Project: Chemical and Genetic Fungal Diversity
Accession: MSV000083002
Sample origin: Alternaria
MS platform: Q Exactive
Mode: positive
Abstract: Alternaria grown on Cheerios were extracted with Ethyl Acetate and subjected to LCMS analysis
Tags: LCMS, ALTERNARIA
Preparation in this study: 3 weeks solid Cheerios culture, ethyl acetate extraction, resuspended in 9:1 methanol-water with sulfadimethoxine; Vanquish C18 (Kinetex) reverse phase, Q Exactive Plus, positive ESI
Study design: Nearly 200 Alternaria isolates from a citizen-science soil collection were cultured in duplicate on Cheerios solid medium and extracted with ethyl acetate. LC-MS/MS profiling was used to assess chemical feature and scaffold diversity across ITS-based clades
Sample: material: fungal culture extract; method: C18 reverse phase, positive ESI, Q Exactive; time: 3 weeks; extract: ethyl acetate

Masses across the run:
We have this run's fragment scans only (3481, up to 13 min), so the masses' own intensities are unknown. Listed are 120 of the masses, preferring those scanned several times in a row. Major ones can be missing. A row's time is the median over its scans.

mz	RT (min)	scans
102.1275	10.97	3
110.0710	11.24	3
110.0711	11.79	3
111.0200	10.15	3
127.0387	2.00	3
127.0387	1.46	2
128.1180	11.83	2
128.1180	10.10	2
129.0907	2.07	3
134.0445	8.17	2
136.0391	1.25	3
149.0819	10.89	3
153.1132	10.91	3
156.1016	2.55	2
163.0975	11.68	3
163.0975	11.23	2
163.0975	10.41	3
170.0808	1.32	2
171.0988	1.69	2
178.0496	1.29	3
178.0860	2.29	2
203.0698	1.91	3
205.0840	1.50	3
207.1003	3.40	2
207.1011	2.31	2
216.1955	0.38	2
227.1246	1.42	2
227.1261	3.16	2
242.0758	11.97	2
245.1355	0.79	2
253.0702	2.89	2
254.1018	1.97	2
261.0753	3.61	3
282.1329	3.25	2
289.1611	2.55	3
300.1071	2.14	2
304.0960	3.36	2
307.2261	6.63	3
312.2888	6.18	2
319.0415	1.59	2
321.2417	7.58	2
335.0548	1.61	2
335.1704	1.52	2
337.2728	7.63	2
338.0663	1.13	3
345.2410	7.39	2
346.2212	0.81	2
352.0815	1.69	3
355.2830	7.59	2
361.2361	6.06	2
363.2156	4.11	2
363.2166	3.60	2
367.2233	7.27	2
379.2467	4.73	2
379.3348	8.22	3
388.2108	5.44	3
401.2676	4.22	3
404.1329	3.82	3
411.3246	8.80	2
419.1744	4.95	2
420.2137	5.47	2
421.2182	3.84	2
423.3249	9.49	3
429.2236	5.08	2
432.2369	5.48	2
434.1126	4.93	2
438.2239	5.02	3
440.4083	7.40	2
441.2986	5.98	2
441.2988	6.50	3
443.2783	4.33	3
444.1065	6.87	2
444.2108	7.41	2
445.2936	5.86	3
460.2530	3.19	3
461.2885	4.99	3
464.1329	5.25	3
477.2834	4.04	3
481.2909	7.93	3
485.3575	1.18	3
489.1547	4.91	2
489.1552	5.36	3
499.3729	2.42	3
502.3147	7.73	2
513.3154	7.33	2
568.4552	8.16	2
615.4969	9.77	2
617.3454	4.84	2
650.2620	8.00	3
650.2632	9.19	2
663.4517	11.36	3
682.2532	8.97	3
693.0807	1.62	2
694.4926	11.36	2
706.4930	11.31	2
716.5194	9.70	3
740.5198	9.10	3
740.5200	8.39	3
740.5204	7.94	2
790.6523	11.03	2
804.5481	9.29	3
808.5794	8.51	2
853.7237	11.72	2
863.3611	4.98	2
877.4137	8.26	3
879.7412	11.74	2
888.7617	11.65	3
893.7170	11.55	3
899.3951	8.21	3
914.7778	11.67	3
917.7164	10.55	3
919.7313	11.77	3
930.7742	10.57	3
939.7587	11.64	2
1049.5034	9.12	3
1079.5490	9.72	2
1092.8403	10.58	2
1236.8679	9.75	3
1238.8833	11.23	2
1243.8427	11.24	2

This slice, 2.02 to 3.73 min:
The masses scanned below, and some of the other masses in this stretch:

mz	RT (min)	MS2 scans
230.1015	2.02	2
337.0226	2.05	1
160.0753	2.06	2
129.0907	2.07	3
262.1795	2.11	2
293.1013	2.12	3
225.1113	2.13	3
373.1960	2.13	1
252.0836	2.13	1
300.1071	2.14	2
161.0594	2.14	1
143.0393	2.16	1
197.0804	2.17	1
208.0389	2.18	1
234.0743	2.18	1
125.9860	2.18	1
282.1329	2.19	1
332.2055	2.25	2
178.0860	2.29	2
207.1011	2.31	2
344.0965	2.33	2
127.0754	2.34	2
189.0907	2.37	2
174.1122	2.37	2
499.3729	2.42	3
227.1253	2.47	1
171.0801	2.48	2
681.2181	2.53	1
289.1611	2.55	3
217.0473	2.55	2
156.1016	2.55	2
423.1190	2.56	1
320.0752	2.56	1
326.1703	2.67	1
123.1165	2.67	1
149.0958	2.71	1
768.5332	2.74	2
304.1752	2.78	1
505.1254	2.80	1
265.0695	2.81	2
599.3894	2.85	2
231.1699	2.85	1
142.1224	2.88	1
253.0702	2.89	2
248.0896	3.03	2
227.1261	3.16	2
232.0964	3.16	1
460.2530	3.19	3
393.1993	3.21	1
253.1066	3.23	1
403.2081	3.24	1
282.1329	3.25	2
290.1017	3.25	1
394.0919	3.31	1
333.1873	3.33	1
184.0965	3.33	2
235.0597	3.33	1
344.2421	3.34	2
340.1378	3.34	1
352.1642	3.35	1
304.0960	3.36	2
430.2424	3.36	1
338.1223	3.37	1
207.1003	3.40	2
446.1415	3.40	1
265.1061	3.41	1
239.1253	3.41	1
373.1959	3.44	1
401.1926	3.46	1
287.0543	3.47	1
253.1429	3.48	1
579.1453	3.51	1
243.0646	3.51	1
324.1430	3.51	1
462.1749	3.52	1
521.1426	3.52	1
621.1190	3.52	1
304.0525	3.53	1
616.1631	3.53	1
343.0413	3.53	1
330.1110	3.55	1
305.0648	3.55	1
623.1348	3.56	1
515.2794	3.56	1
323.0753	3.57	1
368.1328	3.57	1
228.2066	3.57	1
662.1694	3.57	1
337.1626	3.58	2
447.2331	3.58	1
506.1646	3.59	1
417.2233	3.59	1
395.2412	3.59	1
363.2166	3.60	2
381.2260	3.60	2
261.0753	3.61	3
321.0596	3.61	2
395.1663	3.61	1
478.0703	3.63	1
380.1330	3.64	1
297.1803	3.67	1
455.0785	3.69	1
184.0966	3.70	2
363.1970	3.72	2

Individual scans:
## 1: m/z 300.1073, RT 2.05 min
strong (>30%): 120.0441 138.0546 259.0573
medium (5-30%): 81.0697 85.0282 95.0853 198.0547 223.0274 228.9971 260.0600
Ion C13H18NO7+, likely [M+H]+ of C13H17NO7; structure open.
Assigned peaks: 81.0697 = C6H9+; 85.0282 = C4H5O2+; 95.0853 = C7H11+; 120.0441 = C7H6NO+; 138.0546 = C7H8NO2+; 198.0547 = C12H8NO2+
Possible structures for C13H17NO7 [M+H]+ (probability): O=C(O)c1ccccc1NC1OC(CO)C(O)C(O)C1O, p=13%; anthraniloyl-O-glucose, Nc1ccccc1C(=O)OC1OC(CO)C(O)C(O)C1O, p=13%; something else, p=74%

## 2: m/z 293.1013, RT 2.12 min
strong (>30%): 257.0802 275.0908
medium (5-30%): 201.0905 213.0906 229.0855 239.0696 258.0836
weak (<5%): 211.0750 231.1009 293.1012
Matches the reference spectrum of Altenuene. Formula C15H16O6, ion [M+H]+, structure c1c(OC)cc(O)c2c1C1=CC(O)C(O)CC1(C)OC2=O. Compound class: Organoheterocyclic compounds > Benzopyrans.
Assigned peaks: 201.0905 = C13H13O2+ loss of C2H4O4; 211.0750 = C14H11O2+; 213.0906 = C14H13O2+ loss of CH4O4; 229.0855 = C14H13O3+ loss of CH2O2 + H2O; 231.1009 = C14H15O3+ loss of CH2O3; 239.0696 = C15H11O3+ loss of 3 H2O; 257.0802 = C15H13O4+ loss of 2 H2O; 275.0908 = C15H15O5+ loss of H2O; 293.1012 = C15H17O6+ (precursor)

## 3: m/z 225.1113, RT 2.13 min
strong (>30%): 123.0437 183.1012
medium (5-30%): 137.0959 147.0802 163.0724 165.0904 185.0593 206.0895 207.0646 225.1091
Ion C12H17O4+, likely [M+H]+ of C12H16O4; structure open.
Assigned peaks: 123.0437 = C7H7O2+; 137.0959 = C9H13O+ loss of C3H4O3; 147.0802 = C10H11O+ loss of C2H6O3; 165.0904 = C10H13O2+ loss of C2H4O2; 183.1012 = C10H15O3+ loss of C2H2O; 225.1091 = C12H17O4+ (precursor)

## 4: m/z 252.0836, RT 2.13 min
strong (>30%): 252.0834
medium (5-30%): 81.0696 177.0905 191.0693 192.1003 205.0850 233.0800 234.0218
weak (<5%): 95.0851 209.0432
Ion formula probably C10H15NNaO5+. Another ion of the same compound would help confirm this.

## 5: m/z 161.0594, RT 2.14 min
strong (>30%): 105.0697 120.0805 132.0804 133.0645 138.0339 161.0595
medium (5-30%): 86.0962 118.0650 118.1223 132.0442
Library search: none. No formula scored well. Precursor loses CO to 133.0645. Fragments with one fitting formula: 105.0697 C8H9+, 86.0962 C5H12N+. Possible markers: 86.0962 (leucine or isoleucine immonium).

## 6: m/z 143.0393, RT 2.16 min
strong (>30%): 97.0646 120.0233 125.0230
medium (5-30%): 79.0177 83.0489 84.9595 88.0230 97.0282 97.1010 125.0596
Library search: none. No formula scored well. Fragments with one fitting formula: 97.0646 C6H9O+, 83.0489 C5H7O+.

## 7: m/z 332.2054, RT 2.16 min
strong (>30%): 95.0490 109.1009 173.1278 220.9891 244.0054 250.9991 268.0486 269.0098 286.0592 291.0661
Ion formula probably C16H30NO6+. This scan alone may not settle the call. Some main peaks are unassigned, so the spectrum may be mixed.

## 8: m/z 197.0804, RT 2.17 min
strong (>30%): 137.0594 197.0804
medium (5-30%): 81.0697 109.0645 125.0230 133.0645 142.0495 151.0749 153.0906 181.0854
Ion C10H13O4+, likely [M+H]+ of C10H12O4; structure open.
Assigned peaks: 81.0697 = C6H9+; 109.0645 = C7H9O+ loss of C3H4O3; 125.0230 = C6H5O3+ loss of C4H8O; 133.0645 = C9H9O+ loss of CH2O2 + H2O; 137.0594 = C8H9O2+ loss of C2H4O2; 151.0749 = C9H11O2+ loss of CH2O2; 153.0906 = C9H13O2+ loss of CO2; 197.0804 = C10H13O4+ (precursor)

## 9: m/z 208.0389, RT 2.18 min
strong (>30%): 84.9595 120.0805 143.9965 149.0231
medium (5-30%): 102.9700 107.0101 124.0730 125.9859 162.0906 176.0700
Likely inorganic or metal-containing ion. This scan alone may not settle the call.

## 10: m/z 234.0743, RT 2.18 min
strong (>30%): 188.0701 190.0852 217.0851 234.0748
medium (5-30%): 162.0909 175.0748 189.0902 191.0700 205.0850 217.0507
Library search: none. No formula scored well. Precursor loses CO2 to 190.0852, CH2O2 to 188.0701.

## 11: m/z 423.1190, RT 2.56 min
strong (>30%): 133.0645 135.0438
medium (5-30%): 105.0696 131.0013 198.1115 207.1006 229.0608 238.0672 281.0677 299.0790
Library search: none. No formula scored well. Fragments with one fitting formula: 105.0696 C8H9+.

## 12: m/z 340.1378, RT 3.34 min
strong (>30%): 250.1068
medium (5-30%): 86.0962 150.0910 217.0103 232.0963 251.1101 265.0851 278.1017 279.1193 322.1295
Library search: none. Candidate ion formulas, none certain: C16H22NO7+ 0.89. Top candidate: [M+H]+ of C16H21NO7. If C16H22NO7+: assigned product ions: 278.1017 C14H16NO5+, 250.1068 C13H16NO4+, 232.0963 C13H14NO3+, 150.0910 C9H12NO+, 86.0962 C5H12N+.

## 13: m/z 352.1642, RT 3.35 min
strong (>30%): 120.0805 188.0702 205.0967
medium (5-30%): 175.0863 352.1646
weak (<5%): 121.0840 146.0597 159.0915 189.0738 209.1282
Level 2: H-phe-trp-oh | C20H21N3O3 | [M+H]+ | NC(Cc1ccccc1)C(=O)NC(Cc1c[nH]c2ccccc12)C(=O)O No standard was run, so an isomer is possible. Compound class: Organic acids and derivatives / Carboxylic acids and derivatives.
Assigned peaks: 120.0805 = C8H10N+ phenylalanine immonium; 146.0597 = C9H8NO+; 159.0915 = C10H11N2+ tryptophan immonium; 175.0863 = C10H11N2O+; 188.0702 = C11H10NO2+ from *C(Cc1c[nH]c2ccccc12)C(=O)O; 205.0967 = C11H13N2O2+ from *NC(Cc1c[nH]c2ccccc12)C(=O)O; 352.1646 = C20H22N3O3+ (precursor)

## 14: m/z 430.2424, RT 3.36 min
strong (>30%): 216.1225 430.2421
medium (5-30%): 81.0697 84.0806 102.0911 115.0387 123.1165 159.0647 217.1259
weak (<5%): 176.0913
Composition C21H36NO8+; not identified further. Class: Carboxylic acids and derivatives.
Assigned peaks: 81.0697 = C6H9+; 84.0806 = C5H10N+; 102.0911 = C5H12NO+; 115.0387 = C5H7O3+; 123.1165 = C9H15+; 159.0647 = C7H11O4+; 176.0913 = C7H14NO4+; 216.1225 = C10H18NO4+; 430.2421 = C21H36NO8+ (precursor)

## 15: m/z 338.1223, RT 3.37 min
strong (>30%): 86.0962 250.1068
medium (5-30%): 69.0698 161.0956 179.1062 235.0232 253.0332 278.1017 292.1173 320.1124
Ion formula probably C16H20NO7+.
Assigned peaks: 69.0698 = C5H9+; 86.0962 = C5H12N+; 161.0956 = C11H13O+; 179.1062 = C11H15O2+; 235.0232 = C11H7O6+; 250.1068 = C13H16NO4+ loss of C3H4O3; 253.0332 = C11H9O7+ loss of C5H11N; 278.1017 = C14H16NO5+ loss of C2H4O2; 292.1173 = C15H18NO5+ loss of CH2O2; 320.1124 = C16H18NO6+ loss of H2O

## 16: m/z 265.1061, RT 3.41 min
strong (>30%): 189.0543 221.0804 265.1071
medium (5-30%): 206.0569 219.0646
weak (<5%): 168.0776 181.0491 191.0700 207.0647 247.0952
Composition C14H17O5+; not identified further.
Assigned peaks: 181.0491 = C9H9O4+ loss of C5H8O; 189.0543 = C11H9O3+ loss of C3H8O2; 191.0700 = C11H11O3+ loss of C3H6O2; 206.0569 = C11H10O4+•; 207.0647 = C11H11O4+ loss of C3H6O; 219.0646 = C12H11O4+ loss of C2H6O; 221.0804 = C12H13O4+ loss of C2H4O; 247.0952 = C14H15O4+ loss of H2O; 265.1071 = C14H17O5+ (precursor)

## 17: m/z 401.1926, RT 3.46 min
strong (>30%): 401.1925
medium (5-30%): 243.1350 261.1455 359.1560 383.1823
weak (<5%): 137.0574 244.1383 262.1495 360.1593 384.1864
Ion C21H30NaO6+, likely [M+Na]+ of C21H30O6; structure open. This scan alone may not settle the call.
Assigned peaks: 137.0574 = C6H10NaO2+; 243.1350 = C14H20NaO2+; 261.1455 = C14H22NaO3+; 383.1823 = C21H28NaO5+ loss of H2O; 401.1925 = C21H30NaO6+ (precursor)

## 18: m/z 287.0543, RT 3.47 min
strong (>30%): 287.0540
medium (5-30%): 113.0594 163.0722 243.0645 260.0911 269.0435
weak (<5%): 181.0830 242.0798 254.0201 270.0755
Composition C15H11O6+; not identified further.

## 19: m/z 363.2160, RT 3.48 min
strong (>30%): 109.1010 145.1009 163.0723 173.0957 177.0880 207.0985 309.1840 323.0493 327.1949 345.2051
Ion C21H31O5+, likely [M+H]+ of C21H30O5; structure open.
Assigned peaks: 109.1010 = C8H13+; 145.1009 = C11H13+; 173.0957 = C12H13O+; 309.1840 = C21H25O2+ loss of 3 H2O; 327.1949 = C21H27O3+ loss of 2 H2O; 345.2051 = C21H29O4+ loss of H2O

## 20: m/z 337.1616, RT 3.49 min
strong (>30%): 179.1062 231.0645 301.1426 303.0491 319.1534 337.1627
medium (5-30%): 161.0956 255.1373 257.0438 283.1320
Ion formula probably C16H26NaO6+. This scan alone may not settle the call.

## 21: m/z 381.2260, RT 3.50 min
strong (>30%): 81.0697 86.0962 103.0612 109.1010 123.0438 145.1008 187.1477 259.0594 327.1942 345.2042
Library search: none. No formula scored well. Precursor loses 2 H2O to 345.2042, 3 H2O to 327.1942. Fragments with one fitting formula: 145.1008 C11H13+, 123.0438 C7H7O2+, 109.1010 C8H13+, 86.0962 C5H12N+, 81.0697 C6H9+. Possible markers: 86.0962 (leucine or isoleucine immonium).

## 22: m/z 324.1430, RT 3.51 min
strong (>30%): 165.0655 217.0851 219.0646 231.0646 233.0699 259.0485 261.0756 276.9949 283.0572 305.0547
Ion formula probably C16H22NO6+. Some main peaks are unassigned, so the spectrum may be mixed.

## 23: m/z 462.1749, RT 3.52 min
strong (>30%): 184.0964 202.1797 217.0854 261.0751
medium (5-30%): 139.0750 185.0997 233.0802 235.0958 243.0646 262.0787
Ion C23H28NO9+, likely [M+H]+ of C23H27NO9; structure open.
Assigned peaks: 139.0750 = C8H11O2+; 184.0964 = C9H14NO3+; 217.0854 = C13H13O3+; 233.0802 = C13H13O4+; 235.0958 = C13H15O4+; 243.0646 = C14H11O4+; 261.0751 = C14H13O5+

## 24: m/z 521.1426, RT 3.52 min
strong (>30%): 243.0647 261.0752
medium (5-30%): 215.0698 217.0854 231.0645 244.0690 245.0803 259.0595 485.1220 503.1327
Ion formula probably C28H25O10+.
Assigned peaks: 215.0698 = C13H11O3+; 217.0854 = C13H13O3+; 231.0645 = C13H11O4+; 243.0647 = C14H11O4+; 245.0803 = C14H13O4+; 259.0595 = C14H11O5+; 261.0752 = C14H13O5+; 485.1220 = C28H21O8+ loss of 2 H2O; 503.1327 = C28H23O9+ loss of H2O

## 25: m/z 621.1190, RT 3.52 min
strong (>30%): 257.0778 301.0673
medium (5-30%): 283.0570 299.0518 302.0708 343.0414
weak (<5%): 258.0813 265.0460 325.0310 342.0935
Ion formula probably C29H26NaO14+. Another ion of the same compound would help confirm this.
Assigned peaks: 257.0778 = C13H14NaO4+; 283.0570 = C14H12NaO5+; 299.0518 = C14H12NaO6+; 301.0673 = C14H14NaO6+; 343.0414 = C15H12NaO8+

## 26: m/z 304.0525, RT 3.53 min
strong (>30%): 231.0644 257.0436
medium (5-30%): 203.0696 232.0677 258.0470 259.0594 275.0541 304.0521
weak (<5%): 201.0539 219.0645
Ion formula probably C15H11O7+. The selected precursor is its M+1 isotope peak.

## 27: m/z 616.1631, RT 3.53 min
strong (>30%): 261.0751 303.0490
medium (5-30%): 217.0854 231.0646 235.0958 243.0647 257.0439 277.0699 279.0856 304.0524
Ion C29H30NO14+, likely [M+NH4]+ of C29H26O14; structure open. This scan alone may not settle the call.
Assigned peaks: 217.0854 = C13H13O3+; 231.0646 = C13H11O4+; 235.0958 = C13H15O4+; 243.0647 = C14H11O4+; 257.0439 = C14H9O5+; 261.0751 = C14H13O5+; 277.0699 = C14H13O6+; 279.0856 = C14H15O6+; 303.0490 = C15H11O7+

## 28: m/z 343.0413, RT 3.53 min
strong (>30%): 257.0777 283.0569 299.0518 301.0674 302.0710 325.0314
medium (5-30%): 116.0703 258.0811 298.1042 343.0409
Ion C15H12NaO8+, likely [M+Na]+ of C15H12O8; structure open. Some main peaks are unassigned, so the spectrum may be mixed.

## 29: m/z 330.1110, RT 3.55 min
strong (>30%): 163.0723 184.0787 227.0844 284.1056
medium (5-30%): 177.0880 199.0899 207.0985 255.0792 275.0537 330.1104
Ion formula probably C13H20N3O5S+.
Assigned peaks: 184.0787 = C9H14NOS+; 199.0899 = C9H15N2OS+; 227.0844 = C10H15N2O2S+; 255.0792 = C11H15N2O3S+ loss of C2H5NO2; 284.1056 = C12H18N3O3S+ loss of CH2O2; 330.1104 = C13H20N3O5S+ (precursor)

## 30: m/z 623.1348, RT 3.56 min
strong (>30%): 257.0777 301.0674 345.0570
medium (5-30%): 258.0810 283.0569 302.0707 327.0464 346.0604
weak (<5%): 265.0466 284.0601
Ion formula probably C29H28NaO14+. Another ion of the same compound would help confirm this.
Assigned peaks: 257.0777 = C13H14NaO4+; 283.0569 = C14H12NaO5+; 301.0674 = C14H14NaO6+; 327.0464 = C15H12NaO7+; 345.0570 = C15H14NaO8+

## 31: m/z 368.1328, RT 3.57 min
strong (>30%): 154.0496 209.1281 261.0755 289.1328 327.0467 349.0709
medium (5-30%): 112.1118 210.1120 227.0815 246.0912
Ion formula probably C17H22NO8+. This scan alone may not settle the call.

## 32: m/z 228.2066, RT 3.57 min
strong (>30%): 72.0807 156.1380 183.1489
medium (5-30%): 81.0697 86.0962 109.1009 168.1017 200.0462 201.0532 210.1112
Composition C12H26N3O+; not identified further. This scan alone may not settle the call.
Assigned peaks: 72.0807 = C4H10N+; 81.0697 = C6H9+; 86.0962 = C5H12N+; 109.1009 = C8H13+; 156.1380 = C9H18NO+ loss of C3H8N2; 183.1489 = C10H19N2O+ loss of C2H7N

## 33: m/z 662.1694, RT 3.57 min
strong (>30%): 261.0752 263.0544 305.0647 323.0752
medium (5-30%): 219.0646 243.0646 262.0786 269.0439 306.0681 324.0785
Ion C30H32NO16+, likely [2M+NH4]+ of C15H14O8; structure open. Another ion of the same compound would help confirm this.
Assigned peaks: 219.0646 = C12H11O4+; 243.0646 = C14H11O4+; 261.0752 = C14H13O5+; 263.0544 = C13H11O6+; 269.0439 = C15H9O5+; 305.0647 = C15H13O7+; 323.0752 = C15H15O8+

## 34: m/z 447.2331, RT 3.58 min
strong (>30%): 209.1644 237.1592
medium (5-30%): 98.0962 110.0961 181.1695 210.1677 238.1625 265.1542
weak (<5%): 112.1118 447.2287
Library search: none. Candidate ion formulas, none certain: C20H35N2O9+ 0.37; C21H39N2O4S2+ 0.12. Fragments with one fitting formula: 110.0961 C7H12N+, 98.0962 C6H12N+.

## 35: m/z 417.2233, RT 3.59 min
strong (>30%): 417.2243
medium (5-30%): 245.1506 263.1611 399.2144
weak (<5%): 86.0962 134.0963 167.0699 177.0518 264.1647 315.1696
Ion C22H34NaO6+, likely [M+Na]+ of C22H34O6; structure open.
Assigned peaks: 167.0699 = C9H11O3+; 177.0518 = C8H10NaO3+; 245.1506 = C14H22NaO2+; 263.1611 = C14H24NaO3+; 399.2144 = C22H32NaO5+ loss of H2O; 417.2243 = C22H34NaO6+ (precursor)

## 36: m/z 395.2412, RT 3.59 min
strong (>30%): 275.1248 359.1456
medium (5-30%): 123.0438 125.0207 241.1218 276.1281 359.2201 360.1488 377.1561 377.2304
Elutes with scan 35, and together they fit one molecule, C22H34O6, as [M+Na]+ there and [M+H]+ here. The ion is then C22H35O6+.

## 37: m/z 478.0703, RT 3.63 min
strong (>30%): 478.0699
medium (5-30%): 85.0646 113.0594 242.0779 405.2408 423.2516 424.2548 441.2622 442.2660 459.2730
Composition C18H21N3NaO7S2+; not identified further. Another ion of the same compound would help confirm this.

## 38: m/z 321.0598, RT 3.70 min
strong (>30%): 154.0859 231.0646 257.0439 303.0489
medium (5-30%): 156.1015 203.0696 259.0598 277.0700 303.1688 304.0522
Comes out with scan 28, and together they fit one molecule, C15H12O8, as [M+Na]+ there and [M+H]+ here. Tentatively alternarian acid, COc1cc(O)c(C(=O)O)c(-c2c(C)cc(C(=O)O)oc2=O)c1 or a related isomer (C15H12O8, [M+H]+).
Assigned peaks: 203.0696 = C12H11O3+; 231.0646 = C13H11O4+ loss of C2H2O4; 257.0439 = C14H9O5+ loss of CH2O2 + H2O; 259.0598 = C14H11O5+ loss of CH2O3; 277.0700 = C14H13O6+ loss of CO2; 303.0489 = C15H11O7+ loss of H2O

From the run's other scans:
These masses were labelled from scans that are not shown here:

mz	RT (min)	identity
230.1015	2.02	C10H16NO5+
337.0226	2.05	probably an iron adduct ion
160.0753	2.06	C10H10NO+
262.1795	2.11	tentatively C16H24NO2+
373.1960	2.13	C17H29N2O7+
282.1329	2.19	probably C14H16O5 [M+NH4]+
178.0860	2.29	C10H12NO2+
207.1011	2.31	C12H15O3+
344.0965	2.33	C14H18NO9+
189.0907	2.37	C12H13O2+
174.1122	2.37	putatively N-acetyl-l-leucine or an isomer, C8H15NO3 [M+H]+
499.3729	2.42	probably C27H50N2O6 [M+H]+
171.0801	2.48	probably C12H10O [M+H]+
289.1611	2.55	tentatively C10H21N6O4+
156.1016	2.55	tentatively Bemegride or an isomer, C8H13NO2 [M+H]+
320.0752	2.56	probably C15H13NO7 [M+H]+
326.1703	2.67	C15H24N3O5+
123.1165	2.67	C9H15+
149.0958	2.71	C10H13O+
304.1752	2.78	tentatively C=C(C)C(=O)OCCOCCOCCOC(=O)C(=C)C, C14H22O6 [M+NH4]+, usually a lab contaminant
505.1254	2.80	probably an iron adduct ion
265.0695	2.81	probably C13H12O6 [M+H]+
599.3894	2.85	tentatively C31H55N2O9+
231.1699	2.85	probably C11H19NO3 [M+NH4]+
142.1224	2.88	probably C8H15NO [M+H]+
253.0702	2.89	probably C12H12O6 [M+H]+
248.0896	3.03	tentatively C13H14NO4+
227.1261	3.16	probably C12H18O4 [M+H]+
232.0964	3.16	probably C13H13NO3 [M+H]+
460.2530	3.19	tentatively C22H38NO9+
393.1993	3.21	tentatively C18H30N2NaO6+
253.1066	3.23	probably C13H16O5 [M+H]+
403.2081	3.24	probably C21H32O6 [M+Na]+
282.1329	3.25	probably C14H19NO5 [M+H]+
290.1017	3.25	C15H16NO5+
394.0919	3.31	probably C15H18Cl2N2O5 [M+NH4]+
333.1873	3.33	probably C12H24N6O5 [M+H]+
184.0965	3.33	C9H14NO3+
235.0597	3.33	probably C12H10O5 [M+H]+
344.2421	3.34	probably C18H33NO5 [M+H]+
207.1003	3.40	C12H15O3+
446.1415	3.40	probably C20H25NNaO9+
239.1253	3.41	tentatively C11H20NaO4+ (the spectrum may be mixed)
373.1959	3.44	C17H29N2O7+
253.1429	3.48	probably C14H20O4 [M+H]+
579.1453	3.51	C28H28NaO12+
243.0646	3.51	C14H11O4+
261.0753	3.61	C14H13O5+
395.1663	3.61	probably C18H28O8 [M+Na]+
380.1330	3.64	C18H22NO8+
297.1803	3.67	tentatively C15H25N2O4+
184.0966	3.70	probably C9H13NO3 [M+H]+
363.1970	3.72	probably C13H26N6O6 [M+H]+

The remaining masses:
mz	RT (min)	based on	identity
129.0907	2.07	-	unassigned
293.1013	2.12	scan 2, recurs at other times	putatively Altenuene, C15H16O6 [M+H]+ (perhaps background, or a peak's tail)
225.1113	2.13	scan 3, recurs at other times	probably C12H16O4 [M+H]+ (perhaps background, or a peak's tail)
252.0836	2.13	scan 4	tentatively C10H15NNaO5+
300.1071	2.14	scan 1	probably C13H17NO7 [M+H]+
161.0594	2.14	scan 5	unassigned
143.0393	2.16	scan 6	unassigned
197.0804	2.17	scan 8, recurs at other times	probably C10H12O4 [M+H]+ (perhaps background, or a peak's tail)
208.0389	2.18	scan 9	probably an inorganic or metal-containing ion
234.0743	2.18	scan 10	unassigned
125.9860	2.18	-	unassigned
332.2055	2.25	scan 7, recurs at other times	tentatively C16H30NO6+ (the spectrum may be mixed) (perhaps background, or a peak's tail)
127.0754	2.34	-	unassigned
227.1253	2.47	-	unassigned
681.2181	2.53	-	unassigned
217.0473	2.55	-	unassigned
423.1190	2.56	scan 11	unassigned
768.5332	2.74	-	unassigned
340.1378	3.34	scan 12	unassigned
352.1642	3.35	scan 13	putatively H-phe-trp-oh, C20H21N3O3 [M+H]+
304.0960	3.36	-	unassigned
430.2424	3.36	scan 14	C21H36NO8+
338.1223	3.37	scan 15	tentatively C16H20NO7+
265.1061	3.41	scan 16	C14H17O5+
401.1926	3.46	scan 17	probably C21H30O6 [M+Na]+
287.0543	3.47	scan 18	probably C15H11O6+
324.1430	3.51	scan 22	tentatively C16H22NO6+ (the spectrum may be mixed)
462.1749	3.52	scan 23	probably C23H27NO9 [M+H]+
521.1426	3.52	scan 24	tentatively C28H25O10+
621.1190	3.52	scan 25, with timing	probably [M+Na]+ of the molecule that gives 616.1631 (C29H26O14)
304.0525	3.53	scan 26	perhaps an isotope peak of C15H11O7+
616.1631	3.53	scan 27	probably C29H26O14 [M+NH4]+
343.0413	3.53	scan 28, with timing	probably [M+Na]+ of the molecule that gives 321.0596 (tentatively alternarian acid or an isomer)
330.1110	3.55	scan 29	tentatively C13H20N3O5S+
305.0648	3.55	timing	probably [M+H-H2O]+ of the molecule that gives 662.1694 (C15H14O8)
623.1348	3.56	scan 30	tentatively C29H28NaO14+
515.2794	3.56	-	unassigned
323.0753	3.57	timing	probably [M+H]+ of the molecule that gives 662.1694 (C15H14O8)
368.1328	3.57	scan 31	tentatively C17H22NO8+
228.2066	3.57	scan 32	probably C12H26N3O+
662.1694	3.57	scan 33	probably C15H14O8 [2M+NH4]+
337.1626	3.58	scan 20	tentatively C16H26NaO6+
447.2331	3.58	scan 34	unassigned
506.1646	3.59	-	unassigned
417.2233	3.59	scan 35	probably C22H34O6 [M+Na]+
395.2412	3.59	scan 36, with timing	probably [M+H]+ of the molecule that gives 417.2233 (C22H34O6)
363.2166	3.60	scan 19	probably C21H30O5 [M+H]+
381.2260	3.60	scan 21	unassigned
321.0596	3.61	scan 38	tentatively alternarian acid or an isomer, C15H12O8 [M+H]+
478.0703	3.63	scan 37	probably C18H21N3NaO7S2+
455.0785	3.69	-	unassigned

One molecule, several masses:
- At 3.53 min, 2 masses probably come from one molecule, C29H26O14: 616.1631 [M+NH4]+ and 621.1190 [M+Na]+.
- At 3.57 min, 3 masses probably come from one molecule, C15H14O8: 662.1694 [2M+NH4]+, 323.0753 [M+H]+ and 305.0648 [M+H-H2O]+.
- At 3.59 min, 2 masses probably come from one molecule, C22H34O6: 417.2233 [M+Na]+ and 395.2412 [M+H]+.
- At 3.61 min, 2 masses probably come from one molecule, tentatively alternarian acid or an isomer (C15H12O8): 321.0596 [M+H]+ and 343.0413 [M+Na]+.